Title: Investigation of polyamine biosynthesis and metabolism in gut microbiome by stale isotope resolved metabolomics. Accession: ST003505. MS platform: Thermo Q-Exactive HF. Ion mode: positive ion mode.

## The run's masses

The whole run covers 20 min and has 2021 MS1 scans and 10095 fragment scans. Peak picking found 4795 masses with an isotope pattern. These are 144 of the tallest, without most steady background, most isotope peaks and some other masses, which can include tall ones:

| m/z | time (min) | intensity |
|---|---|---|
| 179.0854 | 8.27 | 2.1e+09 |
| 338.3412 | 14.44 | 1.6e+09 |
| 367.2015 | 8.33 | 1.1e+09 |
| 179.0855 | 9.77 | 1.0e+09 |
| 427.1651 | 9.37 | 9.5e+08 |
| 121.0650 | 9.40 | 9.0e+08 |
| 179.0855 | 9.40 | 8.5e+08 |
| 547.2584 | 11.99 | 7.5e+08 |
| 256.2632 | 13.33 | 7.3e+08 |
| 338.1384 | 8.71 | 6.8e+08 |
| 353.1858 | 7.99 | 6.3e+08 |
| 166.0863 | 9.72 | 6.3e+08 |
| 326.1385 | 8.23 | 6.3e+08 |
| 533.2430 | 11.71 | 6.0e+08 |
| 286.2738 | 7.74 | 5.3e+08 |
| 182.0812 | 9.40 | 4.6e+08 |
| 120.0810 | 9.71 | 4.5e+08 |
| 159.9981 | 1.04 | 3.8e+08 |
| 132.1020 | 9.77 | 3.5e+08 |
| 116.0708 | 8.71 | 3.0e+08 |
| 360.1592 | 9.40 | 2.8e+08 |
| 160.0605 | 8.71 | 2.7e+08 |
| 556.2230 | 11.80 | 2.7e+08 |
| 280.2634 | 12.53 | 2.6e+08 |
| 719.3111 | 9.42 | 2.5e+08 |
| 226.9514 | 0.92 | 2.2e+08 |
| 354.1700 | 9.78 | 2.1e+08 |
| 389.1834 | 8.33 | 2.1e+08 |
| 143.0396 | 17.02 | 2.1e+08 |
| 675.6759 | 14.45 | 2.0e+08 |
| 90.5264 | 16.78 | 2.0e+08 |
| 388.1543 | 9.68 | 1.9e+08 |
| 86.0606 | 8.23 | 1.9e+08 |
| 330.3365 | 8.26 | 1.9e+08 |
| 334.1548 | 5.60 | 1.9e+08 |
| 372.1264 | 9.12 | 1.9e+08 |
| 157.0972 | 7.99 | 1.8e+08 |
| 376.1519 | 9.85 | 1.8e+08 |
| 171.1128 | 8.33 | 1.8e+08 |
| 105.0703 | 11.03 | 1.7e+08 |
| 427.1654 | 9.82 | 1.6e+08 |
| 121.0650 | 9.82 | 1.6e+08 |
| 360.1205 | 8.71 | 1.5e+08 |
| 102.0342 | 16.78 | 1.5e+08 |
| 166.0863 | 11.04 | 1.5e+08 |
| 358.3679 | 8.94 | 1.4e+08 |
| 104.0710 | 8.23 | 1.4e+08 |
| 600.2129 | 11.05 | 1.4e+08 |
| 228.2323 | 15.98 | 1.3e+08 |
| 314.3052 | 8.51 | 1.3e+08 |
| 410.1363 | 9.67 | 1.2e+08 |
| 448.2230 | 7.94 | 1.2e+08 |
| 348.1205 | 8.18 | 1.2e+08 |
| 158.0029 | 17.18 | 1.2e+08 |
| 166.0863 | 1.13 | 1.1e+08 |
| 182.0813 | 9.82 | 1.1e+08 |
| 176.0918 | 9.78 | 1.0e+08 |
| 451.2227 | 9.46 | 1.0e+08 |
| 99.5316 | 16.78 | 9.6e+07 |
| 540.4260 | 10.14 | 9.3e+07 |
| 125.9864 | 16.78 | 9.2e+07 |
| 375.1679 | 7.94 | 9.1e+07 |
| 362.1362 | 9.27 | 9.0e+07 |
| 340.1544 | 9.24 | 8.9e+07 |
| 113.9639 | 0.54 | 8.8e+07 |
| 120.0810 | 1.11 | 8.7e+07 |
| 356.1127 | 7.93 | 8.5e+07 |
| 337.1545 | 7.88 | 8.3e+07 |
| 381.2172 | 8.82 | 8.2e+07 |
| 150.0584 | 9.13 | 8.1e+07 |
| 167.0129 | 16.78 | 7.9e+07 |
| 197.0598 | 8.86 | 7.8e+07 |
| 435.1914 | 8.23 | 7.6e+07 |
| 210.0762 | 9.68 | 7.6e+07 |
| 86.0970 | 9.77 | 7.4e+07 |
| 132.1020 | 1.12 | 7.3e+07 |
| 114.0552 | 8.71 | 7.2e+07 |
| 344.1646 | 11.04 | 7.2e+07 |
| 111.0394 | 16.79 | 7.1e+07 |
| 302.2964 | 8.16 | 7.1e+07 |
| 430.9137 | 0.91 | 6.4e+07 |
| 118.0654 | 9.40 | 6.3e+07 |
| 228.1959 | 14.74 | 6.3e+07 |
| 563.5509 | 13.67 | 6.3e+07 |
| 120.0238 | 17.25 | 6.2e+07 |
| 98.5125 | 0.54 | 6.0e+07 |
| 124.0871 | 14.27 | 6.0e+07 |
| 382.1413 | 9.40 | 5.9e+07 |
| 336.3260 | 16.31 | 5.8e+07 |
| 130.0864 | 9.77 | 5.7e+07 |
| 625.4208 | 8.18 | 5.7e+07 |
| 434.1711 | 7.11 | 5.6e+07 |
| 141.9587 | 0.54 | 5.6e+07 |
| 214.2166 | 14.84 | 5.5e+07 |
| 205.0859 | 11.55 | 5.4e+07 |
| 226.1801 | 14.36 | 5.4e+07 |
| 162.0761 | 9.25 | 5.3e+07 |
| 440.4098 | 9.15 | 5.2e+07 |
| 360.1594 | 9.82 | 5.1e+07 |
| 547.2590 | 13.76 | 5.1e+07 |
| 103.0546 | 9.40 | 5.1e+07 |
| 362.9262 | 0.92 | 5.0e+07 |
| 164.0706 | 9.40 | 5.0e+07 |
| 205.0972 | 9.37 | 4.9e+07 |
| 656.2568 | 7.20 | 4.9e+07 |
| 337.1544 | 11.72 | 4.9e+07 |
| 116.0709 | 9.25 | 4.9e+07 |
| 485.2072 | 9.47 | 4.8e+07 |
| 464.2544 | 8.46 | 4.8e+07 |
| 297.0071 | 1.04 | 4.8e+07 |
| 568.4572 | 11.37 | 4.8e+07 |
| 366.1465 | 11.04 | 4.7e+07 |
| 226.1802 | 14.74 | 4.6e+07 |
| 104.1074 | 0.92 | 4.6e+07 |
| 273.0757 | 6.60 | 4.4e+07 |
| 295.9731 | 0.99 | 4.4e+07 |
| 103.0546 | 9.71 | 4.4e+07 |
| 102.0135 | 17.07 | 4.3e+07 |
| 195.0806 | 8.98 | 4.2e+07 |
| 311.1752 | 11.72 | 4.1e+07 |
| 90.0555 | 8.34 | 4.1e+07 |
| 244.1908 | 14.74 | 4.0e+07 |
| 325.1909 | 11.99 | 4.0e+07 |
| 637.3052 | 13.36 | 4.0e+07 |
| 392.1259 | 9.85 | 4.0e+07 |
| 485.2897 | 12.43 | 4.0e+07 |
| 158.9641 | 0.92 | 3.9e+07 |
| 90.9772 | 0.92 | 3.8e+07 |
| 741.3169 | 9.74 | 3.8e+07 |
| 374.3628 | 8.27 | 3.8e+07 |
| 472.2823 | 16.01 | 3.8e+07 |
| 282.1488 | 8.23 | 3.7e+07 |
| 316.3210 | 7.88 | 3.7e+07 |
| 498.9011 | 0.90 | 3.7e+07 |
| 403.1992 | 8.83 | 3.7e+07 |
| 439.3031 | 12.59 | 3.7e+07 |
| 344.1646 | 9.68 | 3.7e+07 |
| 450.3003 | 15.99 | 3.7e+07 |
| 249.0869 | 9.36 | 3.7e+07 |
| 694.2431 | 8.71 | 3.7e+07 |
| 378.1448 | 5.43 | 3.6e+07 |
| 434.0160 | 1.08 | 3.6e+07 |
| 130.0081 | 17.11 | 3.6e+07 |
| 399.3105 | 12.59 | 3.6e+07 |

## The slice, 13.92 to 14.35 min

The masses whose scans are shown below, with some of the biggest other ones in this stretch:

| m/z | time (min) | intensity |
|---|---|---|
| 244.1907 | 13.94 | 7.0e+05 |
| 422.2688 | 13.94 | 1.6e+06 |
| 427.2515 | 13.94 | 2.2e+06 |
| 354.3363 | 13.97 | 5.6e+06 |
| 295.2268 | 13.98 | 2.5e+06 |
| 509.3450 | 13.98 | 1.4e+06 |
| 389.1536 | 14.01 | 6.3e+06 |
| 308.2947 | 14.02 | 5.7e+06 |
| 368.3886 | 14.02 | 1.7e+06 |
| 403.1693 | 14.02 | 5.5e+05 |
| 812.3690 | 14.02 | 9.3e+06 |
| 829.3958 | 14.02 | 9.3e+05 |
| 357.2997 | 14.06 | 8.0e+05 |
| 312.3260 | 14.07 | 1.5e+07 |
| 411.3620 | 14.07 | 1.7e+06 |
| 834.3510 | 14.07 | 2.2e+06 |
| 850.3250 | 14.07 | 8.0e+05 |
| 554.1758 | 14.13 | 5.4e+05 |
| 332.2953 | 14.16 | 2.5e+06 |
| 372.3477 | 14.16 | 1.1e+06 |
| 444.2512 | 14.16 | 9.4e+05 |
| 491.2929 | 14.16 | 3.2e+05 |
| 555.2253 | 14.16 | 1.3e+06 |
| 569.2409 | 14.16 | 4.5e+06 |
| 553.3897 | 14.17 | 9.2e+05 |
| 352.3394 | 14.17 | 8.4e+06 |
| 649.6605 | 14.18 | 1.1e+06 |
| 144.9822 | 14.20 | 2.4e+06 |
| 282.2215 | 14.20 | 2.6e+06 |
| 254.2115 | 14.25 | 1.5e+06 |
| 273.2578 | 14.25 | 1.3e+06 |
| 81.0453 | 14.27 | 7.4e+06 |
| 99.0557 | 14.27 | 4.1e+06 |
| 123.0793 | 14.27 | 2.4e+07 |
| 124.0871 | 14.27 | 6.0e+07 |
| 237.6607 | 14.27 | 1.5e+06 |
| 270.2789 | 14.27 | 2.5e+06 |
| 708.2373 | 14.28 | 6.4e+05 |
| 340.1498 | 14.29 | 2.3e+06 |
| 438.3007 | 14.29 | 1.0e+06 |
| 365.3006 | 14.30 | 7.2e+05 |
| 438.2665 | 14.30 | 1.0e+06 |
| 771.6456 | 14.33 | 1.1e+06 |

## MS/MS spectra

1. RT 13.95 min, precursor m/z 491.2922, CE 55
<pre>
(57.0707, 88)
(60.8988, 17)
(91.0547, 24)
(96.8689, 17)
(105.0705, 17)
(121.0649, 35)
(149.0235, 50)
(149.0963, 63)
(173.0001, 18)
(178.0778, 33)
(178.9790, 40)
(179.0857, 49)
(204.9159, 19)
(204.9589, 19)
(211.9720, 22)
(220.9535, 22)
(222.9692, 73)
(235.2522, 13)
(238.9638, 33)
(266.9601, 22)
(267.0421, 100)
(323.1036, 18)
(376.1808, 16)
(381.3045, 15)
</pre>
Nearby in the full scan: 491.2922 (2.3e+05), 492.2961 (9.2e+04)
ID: Ion C28H44O5P+, likely [M+H]+ of C28H43O5P; structure open. This scan alone may not settle the call.

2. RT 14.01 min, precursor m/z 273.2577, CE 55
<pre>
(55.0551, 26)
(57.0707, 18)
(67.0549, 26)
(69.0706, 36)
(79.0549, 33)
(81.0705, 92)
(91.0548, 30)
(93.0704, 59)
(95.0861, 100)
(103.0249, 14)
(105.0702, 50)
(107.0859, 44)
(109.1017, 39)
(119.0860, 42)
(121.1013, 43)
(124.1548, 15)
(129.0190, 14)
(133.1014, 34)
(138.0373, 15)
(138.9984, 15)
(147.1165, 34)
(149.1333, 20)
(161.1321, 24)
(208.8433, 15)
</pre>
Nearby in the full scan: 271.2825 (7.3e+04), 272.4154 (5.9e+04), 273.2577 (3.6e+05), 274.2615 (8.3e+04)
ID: The ion is C20H33+.

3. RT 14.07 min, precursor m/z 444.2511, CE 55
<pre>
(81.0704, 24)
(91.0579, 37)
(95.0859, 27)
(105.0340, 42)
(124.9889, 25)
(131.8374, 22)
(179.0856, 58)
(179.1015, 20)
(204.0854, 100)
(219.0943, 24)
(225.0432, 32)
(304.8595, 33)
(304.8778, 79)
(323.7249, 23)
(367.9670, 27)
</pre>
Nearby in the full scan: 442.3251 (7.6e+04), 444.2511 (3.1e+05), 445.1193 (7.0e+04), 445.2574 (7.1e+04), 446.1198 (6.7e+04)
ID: Tentative composition C27H35NNaO3+. This ion alone may not settle the call. Some main peaks are unassigned, so the spectrum may be mixed.

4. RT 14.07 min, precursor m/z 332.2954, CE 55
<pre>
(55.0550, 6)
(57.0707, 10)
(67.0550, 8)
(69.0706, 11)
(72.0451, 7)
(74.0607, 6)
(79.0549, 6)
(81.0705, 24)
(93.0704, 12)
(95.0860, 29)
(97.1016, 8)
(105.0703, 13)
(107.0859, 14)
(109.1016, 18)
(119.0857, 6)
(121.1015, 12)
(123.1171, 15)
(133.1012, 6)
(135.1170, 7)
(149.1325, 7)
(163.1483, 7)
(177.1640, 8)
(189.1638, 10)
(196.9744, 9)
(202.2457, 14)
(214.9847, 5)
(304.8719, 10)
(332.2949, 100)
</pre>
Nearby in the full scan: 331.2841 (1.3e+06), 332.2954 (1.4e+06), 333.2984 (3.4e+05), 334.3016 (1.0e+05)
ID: Fragment formulas: 95.0860 C7H11+, 81.0705 C6H9+. The ion is C22H38NO+. Class: Prenol lipids.

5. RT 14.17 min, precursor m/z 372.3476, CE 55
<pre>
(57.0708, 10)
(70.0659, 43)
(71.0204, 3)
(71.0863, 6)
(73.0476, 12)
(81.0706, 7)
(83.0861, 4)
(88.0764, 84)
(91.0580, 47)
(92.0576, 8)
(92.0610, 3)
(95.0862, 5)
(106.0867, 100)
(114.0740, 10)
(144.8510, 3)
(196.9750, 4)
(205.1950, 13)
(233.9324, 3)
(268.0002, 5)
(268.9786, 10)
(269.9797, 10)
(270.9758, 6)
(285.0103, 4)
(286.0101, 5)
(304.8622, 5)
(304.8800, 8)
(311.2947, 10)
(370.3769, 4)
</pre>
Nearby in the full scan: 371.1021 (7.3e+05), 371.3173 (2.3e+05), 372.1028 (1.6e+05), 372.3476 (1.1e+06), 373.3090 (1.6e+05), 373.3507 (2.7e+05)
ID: Ion C22H46NO3+, likely [M+H]+ of C22H45NO3; structure open. Class: Fatty Acyls.
Ranked candidates for C22H45NO3 [M+H]+: N,N-bis(2-hydroxyethyl)octadecanamide, CCCCCCCCCCCCCCCCCC(=O)N(CCO)CCO: 0.49; something else: 0.51

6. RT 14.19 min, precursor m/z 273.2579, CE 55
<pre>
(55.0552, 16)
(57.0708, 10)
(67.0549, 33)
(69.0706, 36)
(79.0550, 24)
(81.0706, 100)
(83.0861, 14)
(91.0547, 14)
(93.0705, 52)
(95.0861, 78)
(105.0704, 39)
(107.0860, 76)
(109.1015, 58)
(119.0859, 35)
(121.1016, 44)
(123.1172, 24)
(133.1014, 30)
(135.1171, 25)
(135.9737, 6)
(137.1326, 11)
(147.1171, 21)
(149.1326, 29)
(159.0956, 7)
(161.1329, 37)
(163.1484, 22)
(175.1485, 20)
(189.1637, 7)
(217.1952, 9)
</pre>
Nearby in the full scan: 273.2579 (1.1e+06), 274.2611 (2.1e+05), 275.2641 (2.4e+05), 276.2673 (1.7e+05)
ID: The ion is C20H33+.

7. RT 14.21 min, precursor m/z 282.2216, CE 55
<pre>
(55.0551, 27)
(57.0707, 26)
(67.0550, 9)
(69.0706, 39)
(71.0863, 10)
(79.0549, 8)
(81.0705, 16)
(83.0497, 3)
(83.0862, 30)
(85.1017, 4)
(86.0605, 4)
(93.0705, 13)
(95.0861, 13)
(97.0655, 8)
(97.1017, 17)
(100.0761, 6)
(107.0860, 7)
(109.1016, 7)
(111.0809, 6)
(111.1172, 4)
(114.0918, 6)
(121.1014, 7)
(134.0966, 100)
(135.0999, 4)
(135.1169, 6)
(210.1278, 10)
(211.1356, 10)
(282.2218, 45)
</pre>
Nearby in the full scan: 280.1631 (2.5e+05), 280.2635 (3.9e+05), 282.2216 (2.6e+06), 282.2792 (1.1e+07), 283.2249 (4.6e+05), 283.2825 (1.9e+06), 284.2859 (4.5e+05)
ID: The ion is C20H28N+.
Ranked candidates for C20H27N [M+H]+: DBDPA, CC(C)(C)c1ccc(Nc2ccc(C(C)(C)C)cc2)cc1: 0.09; N-phenyl-4-(2,4,4-trimethylpentan-2-yl)aniline, CC(C)(C)CC(C)(C)c1ccc(Nc2ccccc2)cc1: 0.05; something else: 0.86

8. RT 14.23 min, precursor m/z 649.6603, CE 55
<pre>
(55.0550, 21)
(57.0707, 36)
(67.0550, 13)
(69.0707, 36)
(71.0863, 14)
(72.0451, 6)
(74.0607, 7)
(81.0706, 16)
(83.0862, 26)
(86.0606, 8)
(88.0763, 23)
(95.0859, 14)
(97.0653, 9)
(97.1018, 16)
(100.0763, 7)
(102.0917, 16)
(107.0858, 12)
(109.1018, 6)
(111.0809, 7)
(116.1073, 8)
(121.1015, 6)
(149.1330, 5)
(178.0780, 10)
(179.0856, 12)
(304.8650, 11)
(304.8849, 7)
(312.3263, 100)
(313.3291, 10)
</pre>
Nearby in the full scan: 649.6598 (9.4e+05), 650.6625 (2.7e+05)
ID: Small ions: 102.0917 C5H12NO+, 97.1018 C7H13+, 88.0763 C4H10NO+, 83.0862 C6H11+, 81.0706 C6H9+.

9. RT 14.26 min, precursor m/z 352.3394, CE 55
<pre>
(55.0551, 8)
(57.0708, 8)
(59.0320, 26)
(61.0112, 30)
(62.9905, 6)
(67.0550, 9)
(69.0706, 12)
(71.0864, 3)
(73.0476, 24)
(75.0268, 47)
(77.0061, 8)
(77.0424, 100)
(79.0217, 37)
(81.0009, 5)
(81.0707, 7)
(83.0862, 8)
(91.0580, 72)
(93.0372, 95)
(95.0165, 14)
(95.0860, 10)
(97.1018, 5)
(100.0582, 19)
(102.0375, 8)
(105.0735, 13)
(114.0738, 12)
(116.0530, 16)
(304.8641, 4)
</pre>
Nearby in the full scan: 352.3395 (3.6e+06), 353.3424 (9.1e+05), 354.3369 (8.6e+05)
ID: Small ions: 97.1018 C7H13+, 95.0860 C7H11+, 83.0862 C6H11+, 81.0707 C6H9+, 69.0706 C5H9+.

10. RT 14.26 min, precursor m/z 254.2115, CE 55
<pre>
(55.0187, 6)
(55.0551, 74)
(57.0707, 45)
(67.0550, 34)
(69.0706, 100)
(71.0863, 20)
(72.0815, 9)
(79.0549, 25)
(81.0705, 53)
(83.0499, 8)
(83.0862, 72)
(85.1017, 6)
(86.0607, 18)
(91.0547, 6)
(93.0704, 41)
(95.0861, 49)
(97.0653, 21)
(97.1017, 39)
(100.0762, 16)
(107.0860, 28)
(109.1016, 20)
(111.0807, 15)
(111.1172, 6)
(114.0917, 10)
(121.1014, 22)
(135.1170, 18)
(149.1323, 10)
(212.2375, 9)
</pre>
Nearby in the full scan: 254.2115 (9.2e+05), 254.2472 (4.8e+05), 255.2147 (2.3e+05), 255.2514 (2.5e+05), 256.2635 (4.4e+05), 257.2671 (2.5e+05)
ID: The ion is C15H28NO2+.

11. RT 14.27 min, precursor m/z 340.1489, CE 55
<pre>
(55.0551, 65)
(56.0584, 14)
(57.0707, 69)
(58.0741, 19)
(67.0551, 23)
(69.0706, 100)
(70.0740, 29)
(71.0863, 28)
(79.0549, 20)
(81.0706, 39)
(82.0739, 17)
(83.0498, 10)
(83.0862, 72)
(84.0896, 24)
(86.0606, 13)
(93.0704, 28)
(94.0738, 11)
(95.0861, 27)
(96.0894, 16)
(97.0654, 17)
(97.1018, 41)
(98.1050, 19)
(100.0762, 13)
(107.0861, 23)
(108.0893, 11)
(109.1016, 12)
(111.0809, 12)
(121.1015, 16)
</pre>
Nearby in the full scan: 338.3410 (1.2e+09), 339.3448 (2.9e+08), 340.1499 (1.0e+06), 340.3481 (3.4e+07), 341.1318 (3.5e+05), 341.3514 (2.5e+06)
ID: Small ions: 97.1018 C7H13+, 83.0862 C6H11+, 81.0706 C6H9+, 71.0863 C5H11+, 69.0706 C5H9+. The spectrum may be mixed.

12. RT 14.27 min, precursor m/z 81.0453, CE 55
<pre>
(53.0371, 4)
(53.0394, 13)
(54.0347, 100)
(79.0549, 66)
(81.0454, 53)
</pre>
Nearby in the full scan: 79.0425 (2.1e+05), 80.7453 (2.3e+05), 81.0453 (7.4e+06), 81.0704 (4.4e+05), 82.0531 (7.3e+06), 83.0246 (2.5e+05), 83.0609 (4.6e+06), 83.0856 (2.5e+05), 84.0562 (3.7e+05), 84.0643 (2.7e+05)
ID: Neutral losses: HCN to 54.0347. Ion C4H5N2+, likely [M+H]+ of C4H4N2; structure open.
Ranked candidates for C4H4N2 [M+H]+: Pyrazine, c1cnccn1: 0.28; Pyrimidine, c1cncnc1: 0.16; Pyridazine, c1ccnnc1: 0.05; something else: 0.51

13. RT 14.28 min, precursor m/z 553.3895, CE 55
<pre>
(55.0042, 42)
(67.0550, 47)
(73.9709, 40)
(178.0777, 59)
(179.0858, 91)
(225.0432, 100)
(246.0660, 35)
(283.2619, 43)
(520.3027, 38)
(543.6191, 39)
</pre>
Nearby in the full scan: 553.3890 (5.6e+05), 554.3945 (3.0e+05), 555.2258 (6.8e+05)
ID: The ion is C30H58NaO5S+. This ion alone may not settle the call.

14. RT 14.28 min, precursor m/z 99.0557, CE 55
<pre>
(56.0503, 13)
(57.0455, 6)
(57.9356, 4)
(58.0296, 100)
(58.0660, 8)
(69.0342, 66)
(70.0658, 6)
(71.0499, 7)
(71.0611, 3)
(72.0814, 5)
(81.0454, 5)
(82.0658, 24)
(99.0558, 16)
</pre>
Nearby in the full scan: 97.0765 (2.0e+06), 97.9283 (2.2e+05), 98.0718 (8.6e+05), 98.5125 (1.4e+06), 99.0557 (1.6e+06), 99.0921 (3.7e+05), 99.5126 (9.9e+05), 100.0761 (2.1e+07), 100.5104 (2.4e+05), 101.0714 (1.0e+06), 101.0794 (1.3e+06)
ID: Peaks explained: 58.0296 C2H4NO+, 57.0455 C2H5N2+, 56.0503 C3H6N+. Tentative composition C4H7N2O+. The spectrum may be mixed.

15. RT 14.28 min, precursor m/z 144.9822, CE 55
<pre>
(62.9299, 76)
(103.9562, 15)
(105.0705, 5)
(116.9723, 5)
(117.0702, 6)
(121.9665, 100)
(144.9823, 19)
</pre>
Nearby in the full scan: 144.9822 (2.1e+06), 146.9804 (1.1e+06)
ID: Reads as inorganic or metal-containing ion. This scan alone may not settle the call.

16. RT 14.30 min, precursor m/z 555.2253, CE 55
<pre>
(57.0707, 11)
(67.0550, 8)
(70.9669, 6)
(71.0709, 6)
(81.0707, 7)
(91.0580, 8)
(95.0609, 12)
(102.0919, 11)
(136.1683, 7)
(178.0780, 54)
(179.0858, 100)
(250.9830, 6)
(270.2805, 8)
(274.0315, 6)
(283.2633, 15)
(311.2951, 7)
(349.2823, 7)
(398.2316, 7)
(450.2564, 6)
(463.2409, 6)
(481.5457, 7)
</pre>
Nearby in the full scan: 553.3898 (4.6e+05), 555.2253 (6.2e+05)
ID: Ion C34H32N2NaO4+, likely [M+Na]+ of C34H32N2O4; structure open. This ion alone may not settle the call.

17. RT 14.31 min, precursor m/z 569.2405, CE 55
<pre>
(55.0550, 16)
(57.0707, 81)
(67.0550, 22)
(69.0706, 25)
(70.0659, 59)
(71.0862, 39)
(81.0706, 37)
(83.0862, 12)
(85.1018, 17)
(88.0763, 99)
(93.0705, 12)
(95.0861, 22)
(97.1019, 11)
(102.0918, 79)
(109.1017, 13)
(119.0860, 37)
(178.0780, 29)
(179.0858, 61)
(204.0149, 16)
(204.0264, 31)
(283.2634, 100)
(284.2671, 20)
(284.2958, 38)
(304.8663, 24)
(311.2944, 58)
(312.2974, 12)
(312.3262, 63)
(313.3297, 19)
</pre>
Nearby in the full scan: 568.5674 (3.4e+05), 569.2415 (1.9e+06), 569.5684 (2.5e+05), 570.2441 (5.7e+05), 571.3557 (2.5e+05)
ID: Ion C35H34N2NaO4+, likely [M+Na]+ of C35H34N2O4; structure open. This ion alone may not settle the call.

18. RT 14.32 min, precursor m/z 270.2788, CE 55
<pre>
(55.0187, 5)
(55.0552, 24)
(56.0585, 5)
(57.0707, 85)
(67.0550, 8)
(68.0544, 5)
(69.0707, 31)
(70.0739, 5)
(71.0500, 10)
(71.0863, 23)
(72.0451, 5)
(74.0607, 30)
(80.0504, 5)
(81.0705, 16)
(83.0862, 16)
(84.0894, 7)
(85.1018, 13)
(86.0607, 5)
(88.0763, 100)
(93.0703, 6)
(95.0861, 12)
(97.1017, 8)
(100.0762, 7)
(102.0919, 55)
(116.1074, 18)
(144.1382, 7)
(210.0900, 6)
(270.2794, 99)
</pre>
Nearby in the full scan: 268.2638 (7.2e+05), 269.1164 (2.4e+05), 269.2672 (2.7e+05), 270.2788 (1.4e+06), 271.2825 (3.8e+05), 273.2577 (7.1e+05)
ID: Tentatively Heptadecanamide, CCCCCCCCCCCCCCCCC(N)=O or a related isomer (C17H35NO, [M+H]+). Class: Fatty Acyls.

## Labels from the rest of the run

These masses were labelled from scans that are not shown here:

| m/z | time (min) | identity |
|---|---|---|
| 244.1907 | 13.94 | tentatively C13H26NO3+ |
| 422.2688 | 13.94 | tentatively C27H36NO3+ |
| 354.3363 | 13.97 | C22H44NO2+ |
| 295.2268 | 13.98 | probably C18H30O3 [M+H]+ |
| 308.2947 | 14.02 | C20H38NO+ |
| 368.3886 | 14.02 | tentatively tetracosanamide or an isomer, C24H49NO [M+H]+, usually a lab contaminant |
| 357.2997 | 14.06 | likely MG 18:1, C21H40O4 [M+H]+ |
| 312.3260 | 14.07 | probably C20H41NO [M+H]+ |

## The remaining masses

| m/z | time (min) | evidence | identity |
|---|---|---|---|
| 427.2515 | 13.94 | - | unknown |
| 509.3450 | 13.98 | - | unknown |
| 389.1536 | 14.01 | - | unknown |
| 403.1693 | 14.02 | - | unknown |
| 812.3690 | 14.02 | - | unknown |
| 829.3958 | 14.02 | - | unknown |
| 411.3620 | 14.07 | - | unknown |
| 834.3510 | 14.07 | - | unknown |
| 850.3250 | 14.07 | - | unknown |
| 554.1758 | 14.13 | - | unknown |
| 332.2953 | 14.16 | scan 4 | C22H38NO+ |
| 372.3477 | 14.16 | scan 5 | probably C22H45NO3 [M+H]+ |
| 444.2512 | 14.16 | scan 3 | tentatively C27H35NNaO3+ (the spectrum may be mixed) |
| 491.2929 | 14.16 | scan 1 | probably C28H43O5P [M+H]+ |
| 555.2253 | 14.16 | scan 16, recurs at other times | probably C34H32N2O4 [M+Na]+ (perhaps background, or a peak's tail) |
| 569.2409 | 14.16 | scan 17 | probably C35H34N2O4 [M+Na]+ |
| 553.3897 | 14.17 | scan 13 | probably C30H58NaO5S+ |
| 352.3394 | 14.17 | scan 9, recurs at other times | unknown (perhaps background, or a peak's tail) |
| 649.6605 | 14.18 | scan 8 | unknown |
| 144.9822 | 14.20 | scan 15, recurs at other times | probably an inorganic or metal-containing ion (perhaps background, or a peak's tail) |
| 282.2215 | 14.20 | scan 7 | C20H28N+ |
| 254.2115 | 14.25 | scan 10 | C15H28NO2+ |
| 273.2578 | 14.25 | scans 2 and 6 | C20H33+ |
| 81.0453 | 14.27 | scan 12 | probably C4H4N2 [M+H]+ |
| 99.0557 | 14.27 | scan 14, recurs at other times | tentatively C4H7N2O+ (the spectrum may be mixed) (perhaps background, or a peak's tail) |
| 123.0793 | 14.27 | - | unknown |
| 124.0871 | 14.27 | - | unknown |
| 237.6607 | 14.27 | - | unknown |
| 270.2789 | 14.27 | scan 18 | tentatively Heptadecanamide or an isomer, C17H35NO [M+H]+, usually a lab contaminant |
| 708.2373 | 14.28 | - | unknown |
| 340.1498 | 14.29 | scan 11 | unknown |
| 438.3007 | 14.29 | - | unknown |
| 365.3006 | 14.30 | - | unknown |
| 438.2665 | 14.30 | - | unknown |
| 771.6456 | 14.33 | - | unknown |